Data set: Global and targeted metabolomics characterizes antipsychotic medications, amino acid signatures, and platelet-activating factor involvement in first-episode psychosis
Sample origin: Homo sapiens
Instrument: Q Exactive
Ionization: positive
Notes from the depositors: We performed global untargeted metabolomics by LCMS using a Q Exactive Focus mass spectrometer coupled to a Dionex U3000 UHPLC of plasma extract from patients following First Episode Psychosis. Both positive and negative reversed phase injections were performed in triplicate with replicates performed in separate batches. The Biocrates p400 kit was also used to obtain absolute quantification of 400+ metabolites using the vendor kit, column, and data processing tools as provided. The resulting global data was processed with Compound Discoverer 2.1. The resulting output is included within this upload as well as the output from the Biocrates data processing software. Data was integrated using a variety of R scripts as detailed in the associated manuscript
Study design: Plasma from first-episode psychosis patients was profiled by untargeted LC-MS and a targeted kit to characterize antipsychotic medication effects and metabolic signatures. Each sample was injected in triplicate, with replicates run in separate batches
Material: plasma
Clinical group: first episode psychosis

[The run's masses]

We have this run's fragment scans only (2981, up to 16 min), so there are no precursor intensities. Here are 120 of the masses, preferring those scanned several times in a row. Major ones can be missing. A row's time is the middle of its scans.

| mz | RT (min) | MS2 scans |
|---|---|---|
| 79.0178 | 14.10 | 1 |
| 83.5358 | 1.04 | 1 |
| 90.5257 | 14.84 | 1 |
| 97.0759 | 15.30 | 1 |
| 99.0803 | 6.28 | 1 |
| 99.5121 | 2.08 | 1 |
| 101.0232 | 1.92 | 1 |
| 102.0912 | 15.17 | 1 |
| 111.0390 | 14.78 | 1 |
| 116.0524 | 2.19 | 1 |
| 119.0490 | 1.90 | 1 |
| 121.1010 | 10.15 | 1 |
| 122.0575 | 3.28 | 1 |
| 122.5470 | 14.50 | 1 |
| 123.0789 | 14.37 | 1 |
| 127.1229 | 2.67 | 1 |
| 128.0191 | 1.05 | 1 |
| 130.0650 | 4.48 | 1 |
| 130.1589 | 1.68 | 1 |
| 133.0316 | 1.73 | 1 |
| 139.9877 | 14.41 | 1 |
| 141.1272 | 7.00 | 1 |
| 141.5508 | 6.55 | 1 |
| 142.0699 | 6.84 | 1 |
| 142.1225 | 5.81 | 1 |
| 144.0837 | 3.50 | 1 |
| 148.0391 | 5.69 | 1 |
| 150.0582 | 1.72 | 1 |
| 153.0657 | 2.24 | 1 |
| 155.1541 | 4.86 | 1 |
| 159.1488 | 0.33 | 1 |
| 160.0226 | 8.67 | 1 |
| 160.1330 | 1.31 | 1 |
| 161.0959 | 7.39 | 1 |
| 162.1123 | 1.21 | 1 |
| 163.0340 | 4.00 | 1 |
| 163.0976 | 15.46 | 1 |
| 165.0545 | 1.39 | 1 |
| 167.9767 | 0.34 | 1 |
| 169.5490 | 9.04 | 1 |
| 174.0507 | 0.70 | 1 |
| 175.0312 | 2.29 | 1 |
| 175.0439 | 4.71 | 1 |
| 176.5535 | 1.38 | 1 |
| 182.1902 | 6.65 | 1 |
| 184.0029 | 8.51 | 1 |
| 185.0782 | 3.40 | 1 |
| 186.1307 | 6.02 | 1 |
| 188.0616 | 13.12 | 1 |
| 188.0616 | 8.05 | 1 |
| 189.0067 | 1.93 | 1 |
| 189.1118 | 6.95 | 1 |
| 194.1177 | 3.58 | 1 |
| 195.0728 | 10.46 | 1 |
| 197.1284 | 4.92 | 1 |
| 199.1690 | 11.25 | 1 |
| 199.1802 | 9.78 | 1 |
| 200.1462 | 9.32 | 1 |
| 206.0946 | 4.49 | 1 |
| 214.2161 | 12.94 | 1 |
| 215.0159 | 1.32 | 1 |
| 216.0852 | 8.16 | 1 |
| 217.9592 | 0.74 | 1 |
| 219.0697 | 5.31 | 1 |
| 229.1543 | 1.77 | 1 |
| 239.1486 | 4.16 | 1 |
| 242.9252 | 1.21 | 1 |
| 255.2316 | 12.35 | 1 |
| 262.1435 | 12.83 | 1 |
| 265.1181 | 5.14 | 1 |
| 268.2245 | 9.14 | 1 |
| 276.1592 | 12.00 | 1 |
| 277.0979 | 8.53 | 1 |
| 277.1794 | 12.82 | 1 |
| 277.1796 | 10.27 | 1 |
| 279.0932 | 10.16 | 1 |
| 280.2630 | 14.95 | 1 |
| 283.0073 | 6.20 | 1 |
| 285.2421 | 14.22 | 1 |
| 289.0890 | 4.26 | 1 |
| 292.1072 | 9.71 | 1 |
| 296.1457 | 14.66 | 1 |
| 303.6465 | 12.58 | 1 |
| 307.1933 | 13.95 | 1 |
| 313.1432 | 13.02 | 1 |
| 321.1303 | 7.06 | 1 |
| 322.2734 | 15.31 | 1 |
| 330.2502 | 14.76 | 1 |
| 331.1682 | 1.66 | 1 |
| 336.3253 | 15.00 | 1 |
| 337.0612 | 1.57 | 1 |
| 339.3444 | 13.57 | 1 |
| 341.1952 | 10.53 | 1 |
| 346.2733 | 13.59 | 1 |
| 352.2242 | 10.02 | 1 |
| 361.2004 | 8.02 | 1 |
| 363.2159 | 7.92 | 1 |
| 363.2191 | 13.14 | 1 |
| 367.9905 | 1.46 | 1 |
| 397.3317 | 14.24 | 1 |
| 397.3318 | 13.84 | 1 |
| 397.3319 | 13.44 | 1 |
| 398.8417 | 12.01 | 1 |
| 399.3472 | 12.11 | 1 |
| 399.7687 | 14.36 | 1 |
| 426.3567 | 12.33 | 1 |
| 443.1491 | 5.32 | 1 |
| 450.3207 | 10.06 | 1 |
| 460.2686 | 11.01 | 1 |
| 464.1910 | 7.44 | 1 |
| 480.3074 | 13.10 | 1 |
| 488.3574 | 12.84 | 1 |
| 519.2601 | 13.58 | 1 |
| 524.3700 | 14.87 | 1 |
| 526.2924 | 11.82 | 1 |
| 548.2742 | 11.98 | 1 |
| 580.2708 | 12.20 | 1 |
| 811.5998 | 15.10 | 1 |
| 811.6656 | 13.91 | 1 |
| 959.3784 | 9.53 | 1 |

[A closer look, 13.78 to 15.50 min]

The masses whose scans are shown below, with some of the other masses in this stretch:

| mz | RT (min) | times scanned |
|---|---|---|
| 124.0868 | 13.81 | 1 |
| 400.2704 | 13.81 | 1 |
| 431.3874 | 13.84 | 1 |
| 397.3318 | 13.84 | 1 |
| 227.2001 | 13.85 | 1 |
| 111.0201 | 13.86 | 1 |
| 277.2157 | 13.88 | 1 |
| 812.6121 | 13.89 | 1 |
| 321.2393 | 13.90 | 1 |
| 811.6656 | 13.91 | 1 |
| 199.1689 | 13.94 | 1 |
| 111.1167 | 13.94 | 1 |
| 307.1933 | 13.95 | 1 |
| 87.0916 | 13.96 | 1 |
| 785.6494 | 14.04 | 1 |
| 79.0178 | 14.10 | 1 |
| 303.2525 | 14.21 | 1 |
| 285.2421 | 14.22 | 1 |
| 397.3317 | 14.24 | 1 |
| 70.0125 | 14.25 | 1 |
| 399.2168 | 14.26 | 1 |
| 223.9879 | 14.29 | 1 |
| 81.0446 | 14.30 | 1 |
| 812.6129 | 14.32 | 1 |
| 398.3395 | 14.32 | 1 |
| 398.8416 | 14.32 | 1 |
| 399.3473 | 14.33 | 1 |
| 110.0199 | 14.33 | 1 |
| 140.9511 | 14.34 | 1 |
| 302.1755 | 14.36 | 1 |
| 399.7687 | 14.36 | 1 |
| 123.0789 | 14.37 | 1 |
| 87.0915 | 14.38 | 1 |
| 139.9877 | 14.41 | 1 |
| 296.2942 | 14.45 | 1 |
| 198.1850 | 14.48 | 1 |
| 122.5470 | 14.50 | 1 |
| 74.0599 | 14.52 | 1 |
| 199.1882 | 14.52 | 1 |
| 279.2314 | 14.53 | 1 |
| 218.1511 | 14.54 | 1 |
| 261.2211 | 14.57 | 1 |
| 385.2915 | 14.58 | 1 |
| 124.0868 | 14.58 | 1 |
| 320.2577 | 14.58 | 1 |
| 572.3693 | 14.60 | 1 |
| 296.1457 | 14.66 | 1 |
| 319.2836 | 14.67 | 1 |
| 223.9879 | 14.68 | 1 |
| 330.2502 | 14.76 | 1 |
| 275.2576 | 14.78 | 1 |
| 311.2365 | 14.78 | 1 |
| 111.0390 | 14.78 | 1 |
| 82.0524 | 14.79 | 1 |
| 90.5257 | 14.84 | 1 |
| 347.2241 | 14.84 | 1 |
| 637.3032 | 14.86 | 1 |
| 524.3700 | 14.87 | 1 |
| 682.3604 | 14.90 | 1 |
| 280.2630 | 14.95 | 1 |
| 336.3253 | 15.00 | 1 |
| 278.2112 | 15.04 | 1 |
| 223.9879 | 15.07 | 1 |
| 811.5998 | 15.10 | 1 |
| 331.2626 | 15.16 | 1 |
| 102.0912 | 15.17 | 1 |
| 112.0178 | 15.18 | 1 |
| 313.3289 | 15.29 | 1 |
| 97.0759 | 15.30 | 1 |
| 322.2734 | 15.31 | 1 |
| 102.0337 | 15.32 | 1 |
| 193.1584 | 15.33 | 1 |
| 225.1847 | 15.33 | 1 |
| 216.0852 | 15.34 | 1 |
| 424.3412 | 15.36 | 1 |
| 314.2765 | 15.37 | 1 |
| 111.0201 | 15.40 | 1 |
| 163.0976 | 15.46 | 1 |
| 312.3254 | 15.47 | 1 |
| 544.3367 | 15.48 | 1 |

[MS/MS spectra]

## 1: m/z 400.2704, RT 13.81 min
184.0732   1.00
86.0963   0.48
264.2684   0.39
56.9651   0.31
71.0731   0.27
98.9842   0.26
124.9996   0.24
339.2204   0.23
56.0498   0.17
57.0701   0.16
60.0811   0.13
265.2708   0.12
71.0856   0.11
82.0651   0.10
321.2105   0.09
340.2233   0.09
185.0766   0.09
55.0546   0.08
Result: Small ions: 86.0963 C5H12N+, 82.0651 C5H8N+, 71.0856 C5H11+, 60.0811 C3H10N+, 57.0701 C4H9+, 56.0498 C3H6N+, 55.0546 C4H7+.

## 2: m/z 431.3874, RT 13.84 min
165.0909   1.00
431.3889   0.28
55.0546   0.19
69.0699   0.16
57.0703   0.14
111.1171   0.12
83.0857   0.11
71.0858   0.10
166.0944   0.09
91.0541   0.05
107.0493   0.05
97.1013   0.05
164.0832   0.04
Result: C29H50O2, [M+H]+: alpha-Tocopherol or an isomer (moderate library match). Cc1c(C)c2c(c(C)c1O)CCC(C)(CCCC(C)CCCC(C)CCCC(C)C)O2 The spectrum does not place double bonds or branches.
Annotated peaks:
  431.3889 C29H51O2+ precursor
  165.0909 C10H13O2+
  111.1171 C8H15+
  97.1013 C7H13+
  83.0857 C6H11+
  71.0858 C5H11+
  57.0703 C4H9+

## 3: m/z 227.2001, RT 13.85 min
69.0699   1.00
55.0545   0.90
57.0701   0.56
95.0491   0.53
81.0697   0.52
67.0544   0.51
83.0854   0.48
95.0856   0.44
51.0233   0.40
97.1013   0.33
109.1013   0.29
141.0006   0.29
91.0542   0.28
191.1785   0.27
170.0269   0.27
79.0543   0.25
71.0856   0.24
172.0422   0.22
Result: C14H27O2+; most likely C14H26O2 as [M+H]+. No structure assigned. (p = 0.92). Likely class: Fatty Acyls.
Annotated peaks:
  191.1785 C14H23+ (loss of 2 H2O)
  109.1013 C8H13+
  97.1013 C7H13+
  95.0856 C7H11+
  95.0491 C6H7O+
  91.0542 C7H7+
  83.0854 C6H11+
  81.0697 C6H9+
  79.0543 C6H7+
  71.0856 C5H11+
  69.0699 C5H9+
  67.0544 C5H7+
  57.0701 C4H9+
  55.0545 C4H7+
  51.0233 C4H3+

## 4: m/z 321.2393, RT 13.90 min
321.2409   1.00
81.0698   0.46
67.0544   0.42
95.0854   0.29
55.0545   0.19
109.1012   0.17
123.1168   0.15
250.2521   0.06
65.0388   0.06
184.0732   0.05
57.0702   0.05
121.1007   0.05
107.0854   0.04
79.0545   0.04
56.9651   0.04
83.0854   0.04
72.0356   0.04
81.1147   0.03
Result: Ion formula C18H34NaO3+; adduct and structure open. This ion alone may not settle the call. (p = 0.98).
Annotated peaks:
  321.2409 C18H34NaO3+ precursor
  123.1168 C9H15+
  121.1007 C9H13+
  109.1012 C8H13+
  107.0854 C8H11+
  95.0854 C7H11+
  83.0854 C6H11+
  81.0698 C6H9+
  79.0545 C6H7+
  67.0544 C5H7+
  65.0388 C5H5+
  57.0702 C4H9+
  55.0545 C4H7+

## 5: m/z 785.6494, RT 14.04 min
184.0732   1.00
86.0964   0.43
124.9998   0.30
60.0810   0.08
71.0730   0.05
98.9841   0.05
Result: Lipid: SM 40:2;O2 (C45H89N2O6P, [M+H]+). Sum composition; the individual chains are not resolved.
Annotated peaks:
  184.0732 C5H15NO4P+
  124.9998 C2H6O4P+
  98.9841 H4O4P+
  86.0964 C5H12N+
  60.0810 C3H10N+

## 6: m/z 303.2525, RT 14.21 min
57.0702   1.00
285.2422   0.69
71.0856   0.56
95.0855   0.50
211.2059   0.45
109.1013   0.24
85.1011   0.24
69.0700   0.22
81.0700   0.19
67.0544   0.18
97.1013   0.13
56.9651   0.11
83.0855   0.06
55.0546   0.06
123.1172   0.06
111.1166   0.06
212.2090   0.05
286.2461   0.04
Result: MG 14:0, C17H34O4, [M+H]+ (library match). Branching and the place of the chain on the backbone are not determined.
Annotated peaks:
  285.2422 C17H33O3+ (loss of H2O)
  211.2059 C14H27O+ (loss of C3H8O3)
  123.1172 C9H15+
  111.1166 C8H15+
  109.1013 C8H13+
  97.1013 C7H13+
  95.0855 C7H11+
  85.1011 C6H13+
  83.0855 C6H11+
  81.0700 C6H9+
  71.0856 C5H11+
  69.0700 C5H9+
  67.0544 C5H7+
  57.0702 C4H9+
  55.0546 C4H7+

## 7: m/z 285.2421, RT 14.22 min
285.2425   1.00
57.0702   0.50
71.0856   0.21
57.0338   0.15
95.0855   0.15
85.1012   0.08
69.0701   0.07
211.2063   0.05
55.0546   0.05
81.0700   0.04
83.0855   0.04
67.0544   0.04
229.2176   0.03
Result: Comes out with scan 6, and the two masses fit one molecule, C17H34O4, as [M+H]+ there and [M+H-H2O]+ here. That would make the ion C17H33O3+.
Annotated peaks:
  285.2425 C17H33O3+ precursor
  211.2063 C14H27O+ (loss of C3H6O2)
  95.0855 C7H11+
  85.1012 C6H13+
  83.0855 C6H11+
  81.0700 C6H9+
  71.0856 C5H11+
  69.0701 C5H9+
  67.0544 C5H7+
  57.0702 C4H9+
  57.0338 C3H5O+
  55.0546 C4H7+

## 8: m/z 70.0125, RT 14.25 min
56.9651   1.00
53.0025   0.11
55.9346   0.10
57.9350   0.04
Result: Likely inorganic or metal-containing ion. (p = 0.80)

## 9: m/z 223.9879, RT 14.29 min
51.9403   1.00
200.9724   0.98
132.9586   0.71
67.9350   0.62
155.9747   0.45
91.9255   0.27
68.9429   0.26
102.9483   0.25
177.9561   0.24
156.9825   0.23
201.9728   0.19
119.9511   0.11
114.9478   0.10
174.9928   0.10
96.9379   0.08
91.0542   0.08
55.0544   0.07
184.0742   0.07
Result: Likely inorganic or metal-containing ion. (p = 0.80)

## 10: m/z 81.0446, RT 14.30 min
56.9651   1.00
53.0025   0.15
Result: Ion formula probably C4H5N2+. Some main peaks are unassigned, so the spectrum may be mixed.

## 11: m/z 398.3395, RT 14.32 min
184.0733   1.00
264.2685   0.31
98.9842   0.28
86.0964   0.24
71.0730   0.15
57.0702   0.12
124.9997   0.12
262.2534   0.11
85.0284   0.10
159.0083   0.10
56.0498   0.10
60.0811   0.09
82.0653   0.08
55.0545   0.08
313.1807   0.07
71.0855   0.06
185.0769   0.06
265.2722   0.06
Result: Small ions: 86.0964 C5H12N+, 85.0284 C4H5O2+, 82.0653 C5H8N+, 71.0855 C5H11+, 60.0811 C3H10N+, 57.0702 C4H9+, 56.0498 C3H6N+, 55.0545 C4H7+.

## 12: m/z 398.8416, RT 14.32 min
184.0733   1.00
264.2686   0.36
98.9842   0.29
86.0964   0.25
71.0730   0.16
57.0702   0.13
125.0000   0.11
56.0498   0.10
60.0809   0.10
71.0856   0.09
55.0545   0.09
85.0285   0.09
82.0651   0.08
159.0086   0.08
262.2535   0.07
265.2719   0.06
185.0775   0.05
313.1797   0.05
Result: Small ions: 86.0964 C5H12N+, 85.0285 C4H5O2+, 82.0651 C5H8N+, 71.0856 C5H11+, 60.0809 C3H10N+, 57.0702 C4H9+, 56.0498 C3H6N+, 55.0545 C4H7+.

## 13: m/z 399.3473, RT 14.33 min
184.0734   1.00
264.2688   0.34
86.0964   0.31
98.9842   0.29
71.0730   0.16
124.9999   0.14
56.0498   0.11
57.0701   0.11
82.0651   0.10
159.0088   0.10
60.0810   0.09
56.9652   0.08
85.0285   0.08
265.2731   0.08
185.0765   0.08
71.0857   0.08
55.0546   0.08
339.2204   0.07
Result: Small ions: 86.0964 C5H12N+, 85.0285 C4H5O2+, 82.0651 C5H8N+, 71.0857 C5H11+, 60.0810 C3H10N+, 57.0701 C4H9+, 56.0498 C3H6N+, 55.0546 C4H7+.

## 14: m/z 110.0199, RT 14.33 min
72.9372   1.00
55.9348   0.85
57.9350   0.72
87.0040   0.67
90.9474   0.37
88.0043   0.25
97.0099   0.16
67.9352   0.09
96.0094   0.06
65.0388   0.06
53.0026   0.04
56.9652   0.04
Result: Likely inorganic or metal-containing ion. (p = 0.80)

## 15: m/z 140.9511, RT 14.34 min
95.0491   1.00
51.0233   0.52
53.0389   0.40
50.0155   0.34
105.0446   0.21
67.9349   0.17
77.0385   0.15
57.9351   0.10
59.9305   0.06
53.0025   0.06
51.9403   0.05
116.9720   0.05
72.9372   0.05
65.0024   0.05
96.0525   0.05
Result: Unknown.

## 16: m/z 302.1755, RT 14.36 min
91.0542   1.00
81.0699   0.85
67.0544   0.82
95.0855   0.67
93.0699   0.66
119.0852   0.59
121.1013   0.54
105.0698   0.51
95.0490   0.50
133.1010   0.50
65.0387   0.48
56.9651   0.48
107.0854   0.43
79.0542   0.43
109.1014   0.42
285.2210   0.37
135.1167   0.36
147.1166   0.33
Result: Formula candidates: C18H24NO3+, score 0.38. Small ions: 147.1166 C11H15+, 135.1167 C10H15+, 133.1010 C10H13+, 121.1013 C9H13+, 119.0852 C9H11+, 109.1014 C8H13+, 107.0854 C8H11+, 105.0698 C8H9+, 95.0855 C7H11+, 95.0490 C6H7O+, 93.0699 C7H9+, 91.0542 C7H7+, 81.0699 C6H9+, 79.0542 C6H7+, 67.0544 C5H7+, 65.0387 C5H5+. Often a marker: 91.0542 (benzyl or tropylium); isomers are possible.

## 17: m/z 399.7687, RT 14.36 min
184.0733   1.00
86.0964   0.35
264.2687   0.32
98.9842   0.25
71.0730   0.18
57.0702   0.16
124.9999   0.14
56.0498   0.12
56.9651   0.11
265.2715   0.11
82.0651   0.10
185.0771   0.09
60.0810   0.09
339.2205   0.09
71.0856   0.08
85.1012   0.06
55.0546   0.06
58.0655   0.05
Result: Small ions: 86.0964 C5H12N+, 85.1012 C6H13+, 82.0651 C5H8N+, 71.0856 C5H11+, 60.0810 C3H10N+, 58.0655 C3H8N+, 57.0702 C4H9+, 56.0498 C3H6N+, 55.0546 C4H7+.

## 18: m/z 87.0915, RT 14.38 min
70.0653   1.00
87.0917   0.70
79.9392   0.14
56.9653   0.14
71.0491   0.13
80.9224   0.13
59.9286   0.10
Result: C4H11N2+; most likely C4H10N2 as [M+H]+. No structure assigned. (p = 0.95).
Annotated peaks:
  87.0917 C4H11N2+ precursor
  70.0653 C4H8N+ (loss of NH3)
Chance of each structure for C4H10N2 [M+H]+:
  2-methylcyclopropane-1,1-diamine, CC1CC1(N)N: 10%
  3-iminobutan-2-amine, CC(=N)C(C)N: 7%
  but-3-ene-2,2-diamine, C=CC(C)(N)N: 6%
  something else: 77%

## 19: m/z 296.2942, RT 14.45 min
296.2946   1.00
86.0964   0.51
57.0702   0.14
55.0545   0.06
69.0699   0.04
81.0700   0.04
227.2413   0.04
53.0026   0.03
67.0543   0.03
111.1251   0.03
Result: C19H38NO+; most likely C19H37NO as [M+H]+. No structure assigned. (p = 0.75).
Annotated peaks:
  296.2946 C19H38NO+ precursor
  86.0964 C5H12N+
  81.0700 C6H9+
  69.0699 C5H9+
  67.0543 C5H7+
  57.0702 C4H9+
  55.0545 C4H7+
  53.0026 C3HO+
Chance of each structure for C19H37NO [M+H]+:
  1-piperidin-1-yltetradecan-1-one, CCCCCCCCCCCCCC(=O)N1CCCCC1: 11%
  something else: 89%

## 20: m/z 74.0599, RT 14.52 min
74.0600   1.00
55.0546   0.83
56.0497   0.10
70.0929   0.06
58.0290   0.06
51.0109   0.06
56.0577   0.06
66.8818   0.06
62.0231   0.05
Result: Ion formula C3H8NO+; adduct and structure open.

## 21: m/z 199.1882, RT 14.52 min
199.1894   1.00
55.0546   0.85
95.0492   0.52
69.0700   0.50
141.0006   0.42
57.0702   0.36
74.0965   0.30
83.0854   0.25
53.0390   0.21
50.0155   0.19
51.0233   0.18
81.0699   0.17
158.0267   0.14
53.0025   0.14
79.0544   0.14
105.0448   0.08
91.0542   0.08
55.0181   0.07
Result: C12H24NO+; most likely C12H23NO as [M+H]+. No structure assigned. The selected precursor is its M+1 isotope peak. (p = 0.92)

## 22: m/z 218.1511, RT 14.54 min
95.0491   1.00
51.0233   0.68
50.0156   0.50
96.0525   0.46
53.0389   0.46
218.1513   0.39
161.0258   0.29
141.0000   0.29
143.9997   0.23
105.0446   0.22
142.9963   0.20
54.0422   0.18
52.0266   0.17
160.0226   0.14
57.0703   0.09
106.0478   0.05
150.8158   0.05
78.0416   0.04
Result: C12H21NNaO+; most likely C12H21NO as [M+Na]+. No structure assigned. This ion alone may not settle the call. (p = 0.70).
Annotated peaks:
  218.1513 C12H21NNaO+ precursor
  95.0491 C6H7O+
  57.0703 C4H9+
  53.0389 C4H5+
  51.0233 C4H3+
  50.0156 C4H2+•

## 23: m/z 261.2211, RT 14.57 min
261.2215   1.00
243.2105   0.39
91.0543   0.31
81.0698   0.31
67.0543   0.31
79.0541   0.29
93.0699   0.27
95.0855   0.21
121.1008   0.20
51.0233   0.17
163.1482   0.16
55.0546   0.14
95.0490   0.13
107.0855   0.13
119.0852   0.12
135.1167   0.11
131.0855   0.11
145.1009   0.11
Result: Ion formula C18H29O+; adduct and structure open. (p = 1.00).
Annotated peaks:
  261.2215 C18H29O+ precursor
  243.2105 C18H27+ (loss of H2O)
  163.1482 C12H19+ (loss of C6H10O)
  145.1009 C11H13+
  135.1167 C10H15+
  131.0855 C10H11+
  121.1008 C9H13+
  119.0852 C9H11+
  107.0855 C8H11+
  95.0855 C7H11+
  95.0490 C6H7O+
  93.0699 C7H9+
  91.0543 C7H7+
  81.0698 C6H9+
  79.0541 C6H7+
  67.0543 C5H7+
  55.0546 C4H7+
  51.0233 C4H3+

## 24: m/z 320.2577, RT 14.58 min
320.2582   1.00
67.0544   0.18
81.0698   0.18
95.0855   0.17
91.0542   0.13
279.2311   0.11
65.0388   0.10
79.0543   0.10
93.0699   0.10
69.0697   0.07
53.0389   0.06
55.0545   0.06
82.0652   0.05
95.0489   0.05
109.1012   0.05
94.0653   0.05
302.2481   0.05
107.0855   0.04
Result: Ion formula C20H34NO2+; adduct and structure open. (p = 0.99).
Annotated peaks:
  320.2582 C20H34NO2+ precursor
  302.2481 C20H32NO+ (loss of H2O)
  279.2311 C18H31O2+ (loss of C2H3N)
  109.1012 C8H13+
  107.0855 C8H11+
  95.0855 C7H11+
  95.0489 C6H7O+
  94.0653 C6H8N+
  93.0699 C7H9+
  91.0542 C7H7+
  82.0652 C5H8N+
  81.0698 C6H9+
  79.0543 C6H7+
  69.0697 C5H9+
  67.0544 C5H7+
  65.0388 C5H5+
  55.0545 C4H7+
  53.0389 C4H5+

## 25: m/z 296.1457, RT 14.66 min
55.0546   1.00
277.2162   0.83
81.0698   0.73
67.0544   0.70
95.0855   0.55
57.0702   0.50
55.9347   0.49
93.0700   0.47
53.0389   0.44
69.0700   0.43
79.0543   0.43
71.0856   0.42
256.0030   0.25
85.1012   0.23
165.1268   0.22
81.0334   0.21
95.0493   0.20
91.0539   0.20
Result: Small ions: 95.0855 C7H11+, 95.0493 C6H7O+, 93.0700 C7H9+, 91.0539 C7H7+, 85.1012 C6H13+, 81.0698 C6H9+, 81.0334 C5H5O+, 79.0543 C6H7+, 71.0856 C5H11+, 69.0700 C5H9+, 67.0544 C5H7+, 57.0702 C4H9+, 55.0546 C4H7+, 53.0389 C4H5+. Often a marker: 91.0539 (benzyl or tropylium); isomers are possible.

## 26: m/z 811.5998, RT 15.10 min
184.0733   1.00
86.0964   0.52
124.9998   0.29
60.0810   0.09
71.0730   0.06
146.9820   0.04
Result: Tentatively the lipid PC 38:4 (C46H84NO8P, [M+H]+). The selected precursor is its M+1 isotope peak. (p = 0.63)

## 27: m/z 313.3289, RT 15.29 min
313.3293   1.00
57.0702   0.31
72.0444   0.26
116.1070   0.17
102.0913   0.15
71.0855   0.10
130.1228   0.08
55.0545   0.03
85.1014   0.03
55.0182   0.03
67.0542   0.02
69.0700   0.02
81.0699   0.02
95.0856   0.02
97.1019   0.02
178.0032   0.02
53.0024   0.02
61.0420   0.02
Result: Tentatively the lipid FA 18:0 amide of dimethylamine (C20H41NO, [M+H]+). The selected precursor is its M+1 isotope peak. (p = 0.50)

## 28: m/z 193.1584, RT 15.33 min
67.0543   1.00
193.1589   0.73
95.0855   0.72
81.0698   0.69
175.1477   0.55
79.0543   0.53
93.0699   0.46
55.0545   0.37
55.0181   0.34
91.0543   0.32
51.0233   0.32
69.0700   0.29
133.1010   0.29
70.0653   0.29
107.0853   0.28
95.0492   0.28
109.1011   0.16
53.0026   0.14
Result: Neutral losses: H2O to 175.1477. Small ions: 133.1010 C10H13+, 109.1011 C8H13+, 107.0853 C8H11+, 95.0855 C7H11+, 95.0492 C6H7O+, 93.0699 C7H9+, 91.0543 C7H7+, 81.0698 C6H9+, 79.0543 C6H7+, 69.0700 C5H9+, 67.0543 C5H7+, 55.0545 C4H7+, 55.0181 C3H3O+, 51.0233 C4H3+. Often a marker: 91.0543 (benzyl or tropylium); isomers are possible.

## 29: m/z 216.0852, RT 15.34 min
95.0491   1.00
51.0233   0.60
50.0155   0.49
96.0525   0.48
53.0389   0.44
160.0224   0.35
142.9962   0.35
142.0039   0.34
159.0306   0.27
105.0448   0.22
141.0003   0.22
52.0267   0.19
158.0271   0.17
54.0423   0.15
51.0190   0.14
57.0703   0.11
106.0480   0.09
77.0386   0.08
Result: Neutral losses: C4H8 to 160.0224. Small ions: 105.0448 C6H5N2+, 95.0491 C6H7O+, 77.0386 C6H5+, 57.0703 C4H9+, 53.0389 C4H5+, 51.0233 C4H3+.

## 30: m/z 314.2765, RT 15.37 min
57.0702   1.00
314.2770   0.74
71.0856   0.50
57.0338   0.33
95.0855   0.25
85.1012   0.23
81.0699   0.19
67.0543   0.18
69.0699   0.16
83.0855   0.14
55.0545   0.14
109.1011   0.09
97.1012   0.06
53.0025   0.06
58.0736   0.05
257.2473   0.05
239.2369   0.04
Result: Tentatively the lipid MG 16:0 (C19H38O4, [M+H-H2O]+). The selected precursor is its M+1 isotope peak. (p = 0.63)

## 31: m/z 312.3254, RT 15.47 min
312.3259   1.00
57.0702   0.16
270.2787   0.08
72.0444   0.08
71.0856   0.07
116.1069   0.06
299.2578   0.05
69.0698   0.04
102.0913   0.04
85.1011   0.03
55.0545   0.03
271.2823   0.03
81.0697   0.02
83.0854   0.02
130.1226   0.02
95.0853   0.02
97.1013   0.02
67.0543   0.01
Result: [M+H]+ of C20H41NO; a weak lead is N,N-dimethyloctadecanamide, CCCCCCCCCCCCCCCCCC(=O)N(C)C or something close to it. (p = 0.67).
Annotated peaks:
  312.3259 C20H42NO+ precursor
  270.2787 C17H36NO+ (loss of C3H6)
  130.1226 C7H16NO+
  116.1069 C6H14NO+
  102.0913 C5H12NO+
  97.1013 C7H13+
  95.0853 C7H11+
  85.1011 C6H13+
  83.0854 C6H11+
  81.0697 C6H9+
  72.0444 C3H6NO+
  71.0856 C5H11+
  69.0698 C5H9+
  67.0543 C5H7+
  57.0702 C4H9+
  55.0545 C4H7+

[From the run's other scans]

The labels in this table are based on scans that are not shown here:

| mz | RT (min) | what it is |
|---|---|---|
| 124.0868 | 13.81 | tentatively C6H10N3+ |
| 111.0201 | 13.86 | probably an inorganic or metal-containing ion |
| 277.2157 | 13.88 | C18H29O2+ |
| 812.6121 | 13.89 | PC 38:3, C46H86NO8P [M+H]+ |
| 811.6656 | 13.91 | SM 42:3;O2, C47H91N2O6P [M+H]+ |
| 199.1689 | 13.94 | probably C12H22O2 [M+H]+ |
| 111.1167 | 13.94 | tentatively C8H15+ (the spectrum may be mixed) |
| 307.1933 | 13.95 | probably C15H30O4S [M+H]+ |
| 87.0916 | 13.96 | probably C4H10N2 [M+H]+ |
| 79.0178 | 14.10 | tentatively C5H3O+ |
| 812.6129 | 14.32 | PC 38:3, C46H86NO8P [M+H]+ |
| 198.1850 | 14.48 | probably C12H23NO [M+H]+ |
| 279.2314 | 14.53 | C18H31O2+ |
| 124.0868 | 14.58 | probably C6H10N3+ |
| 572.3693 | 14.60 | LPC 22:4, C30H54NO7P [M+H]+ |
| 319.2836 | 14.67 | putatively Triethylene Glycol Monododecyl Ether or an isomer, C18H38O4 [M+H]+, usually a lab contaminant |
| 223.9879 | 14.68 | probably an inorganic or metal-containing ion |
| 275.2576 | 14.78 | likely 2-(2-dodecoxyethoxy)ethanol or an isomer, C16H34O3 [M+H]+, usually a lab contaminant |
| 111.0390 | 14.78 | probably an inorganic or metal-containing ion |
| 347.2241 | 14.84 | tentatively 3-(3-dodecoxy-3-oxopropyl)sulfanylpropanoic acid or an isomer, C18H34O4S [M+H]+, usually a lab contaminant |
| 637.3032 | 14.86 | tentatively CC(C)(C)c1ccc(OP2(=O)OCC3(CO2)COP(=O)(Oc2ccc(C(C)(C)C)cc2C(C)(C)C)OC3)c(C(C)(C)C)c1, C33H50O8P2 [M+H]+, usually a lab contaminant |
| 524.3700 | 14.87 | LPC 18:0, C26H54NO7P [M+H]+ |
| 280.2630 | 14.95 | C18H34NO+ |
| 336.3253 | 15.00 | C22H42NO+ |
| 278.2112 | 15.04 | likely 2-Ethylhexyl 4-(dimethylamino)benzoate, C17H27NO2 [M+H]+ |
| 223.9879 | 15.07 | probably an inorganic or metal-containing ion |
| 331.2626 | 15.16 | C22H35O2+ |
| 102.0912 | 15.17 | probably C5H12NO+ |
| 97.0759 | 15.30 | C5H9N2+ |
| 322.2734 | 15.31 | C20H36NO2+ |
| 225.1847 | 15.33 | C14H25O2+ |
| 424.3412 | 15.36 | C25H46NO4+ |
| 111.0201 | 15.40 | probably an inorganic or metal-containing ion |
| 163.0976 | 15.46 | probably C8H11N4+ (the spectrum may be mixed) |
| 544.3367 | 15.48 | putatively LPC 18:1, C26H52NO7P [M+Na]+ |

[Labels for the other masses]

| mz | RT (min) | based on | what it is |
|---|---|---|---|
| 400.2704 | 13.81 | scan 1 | not assigned |
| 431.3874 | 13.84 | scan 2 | tentatively alpha-Tocopherol or an isomer, C29H50O2 [M+H]+ |
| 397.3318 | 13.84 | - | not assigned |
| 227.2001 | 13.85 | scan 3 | probably C14H26O2 [M+H]+ |
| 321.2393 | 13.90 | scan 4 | probably C18H34NaO3+ |
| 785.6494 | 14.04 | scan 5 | SM 40:2;O2, C45H89N2O6P [M+H]+ |
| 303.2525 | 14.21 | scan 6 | putatively MG 14:0, C17H34O4 [M+H]+ |
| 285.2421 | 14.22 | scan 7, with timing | probably [M+H-H2O]+ of the molecule that gives 303.2525 (putatively MG 14:0) |
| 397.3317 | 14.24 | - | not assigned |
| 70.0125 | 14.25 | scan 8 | probably an inorganic or metal-containing ion |
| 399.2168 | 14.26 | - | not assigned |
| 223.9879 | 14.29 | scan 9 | probably an inorganic or metal-containing ion |
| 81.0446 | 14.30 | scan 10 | tentatively C4H5N2+ (the spectrum may be mixed) |
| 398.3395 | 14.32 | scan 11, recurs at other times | not assigned (perhaps background, or a peak's tail) |
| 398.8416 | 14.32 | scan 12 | not assigned |
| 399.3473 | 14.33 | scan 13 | not assigned |
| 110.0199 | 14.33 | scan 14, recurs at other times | probably an inorganic or metal-containing ion (perhaps background, or a peak's tail) |
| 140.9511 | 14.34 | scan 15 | not assigned |
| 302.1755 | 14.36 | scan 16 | not assigned |
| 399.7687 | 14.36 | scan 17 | not assigned |
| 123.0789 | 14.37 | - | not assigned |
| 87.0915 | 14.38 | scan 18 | probably C4H10N2 [M+H]+ |
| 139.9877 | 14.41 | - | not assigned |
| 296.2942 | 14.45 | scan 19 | probably C19H37NO [M+H]+ |
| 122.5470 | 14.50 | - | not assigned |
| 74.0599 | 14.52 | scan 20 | probably C3H8NO+ |
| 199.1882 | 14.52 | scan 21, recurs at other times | perhaps an isotope peak of C12H24NO+ (perhaps background, or a peak's tail) |
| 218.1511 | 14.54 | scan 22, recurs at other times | probably C12H21NO [M+Na]+ (perhaps background, or a peak's tail) |
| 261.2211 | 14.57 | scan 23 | C18H29O+ |
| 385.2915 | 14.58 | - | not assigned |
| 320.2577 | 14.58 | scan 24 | C20H34NO2+ |
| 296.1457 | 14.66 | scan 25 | not assigned |
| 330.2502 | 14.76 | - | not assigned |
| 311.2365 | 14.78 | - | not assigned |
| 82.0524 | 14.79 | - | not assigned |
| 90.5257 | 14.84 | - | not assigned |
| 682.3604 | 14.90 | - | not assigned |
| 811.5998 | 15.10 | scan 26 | perhaps an isotope peak of C46H85NO8P+ |
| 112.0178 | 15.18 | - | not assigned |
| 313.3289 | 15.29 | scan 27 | perhaps an isotope peak of C20H42NO+ |
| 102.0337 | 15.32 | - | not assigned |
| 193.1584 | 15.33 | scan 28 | not assigned |
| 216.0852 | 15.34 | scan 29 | not assigned |
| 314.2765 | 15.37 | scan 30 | perhaps an isotope peak of C19H37O3+ |
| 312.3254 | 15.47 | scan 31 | tentatively N,N-dimethyloctadecanamide or an isomer, C20H41NO [M+H]+, usually a lab contaminant |

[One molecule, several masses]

- At 14.21 min, 2 masses probably come from one molecule, putatively MG 14:0 (C17H34O4): 303.2525 [M+H]+ and 285.2421 [M+H-H2O]+.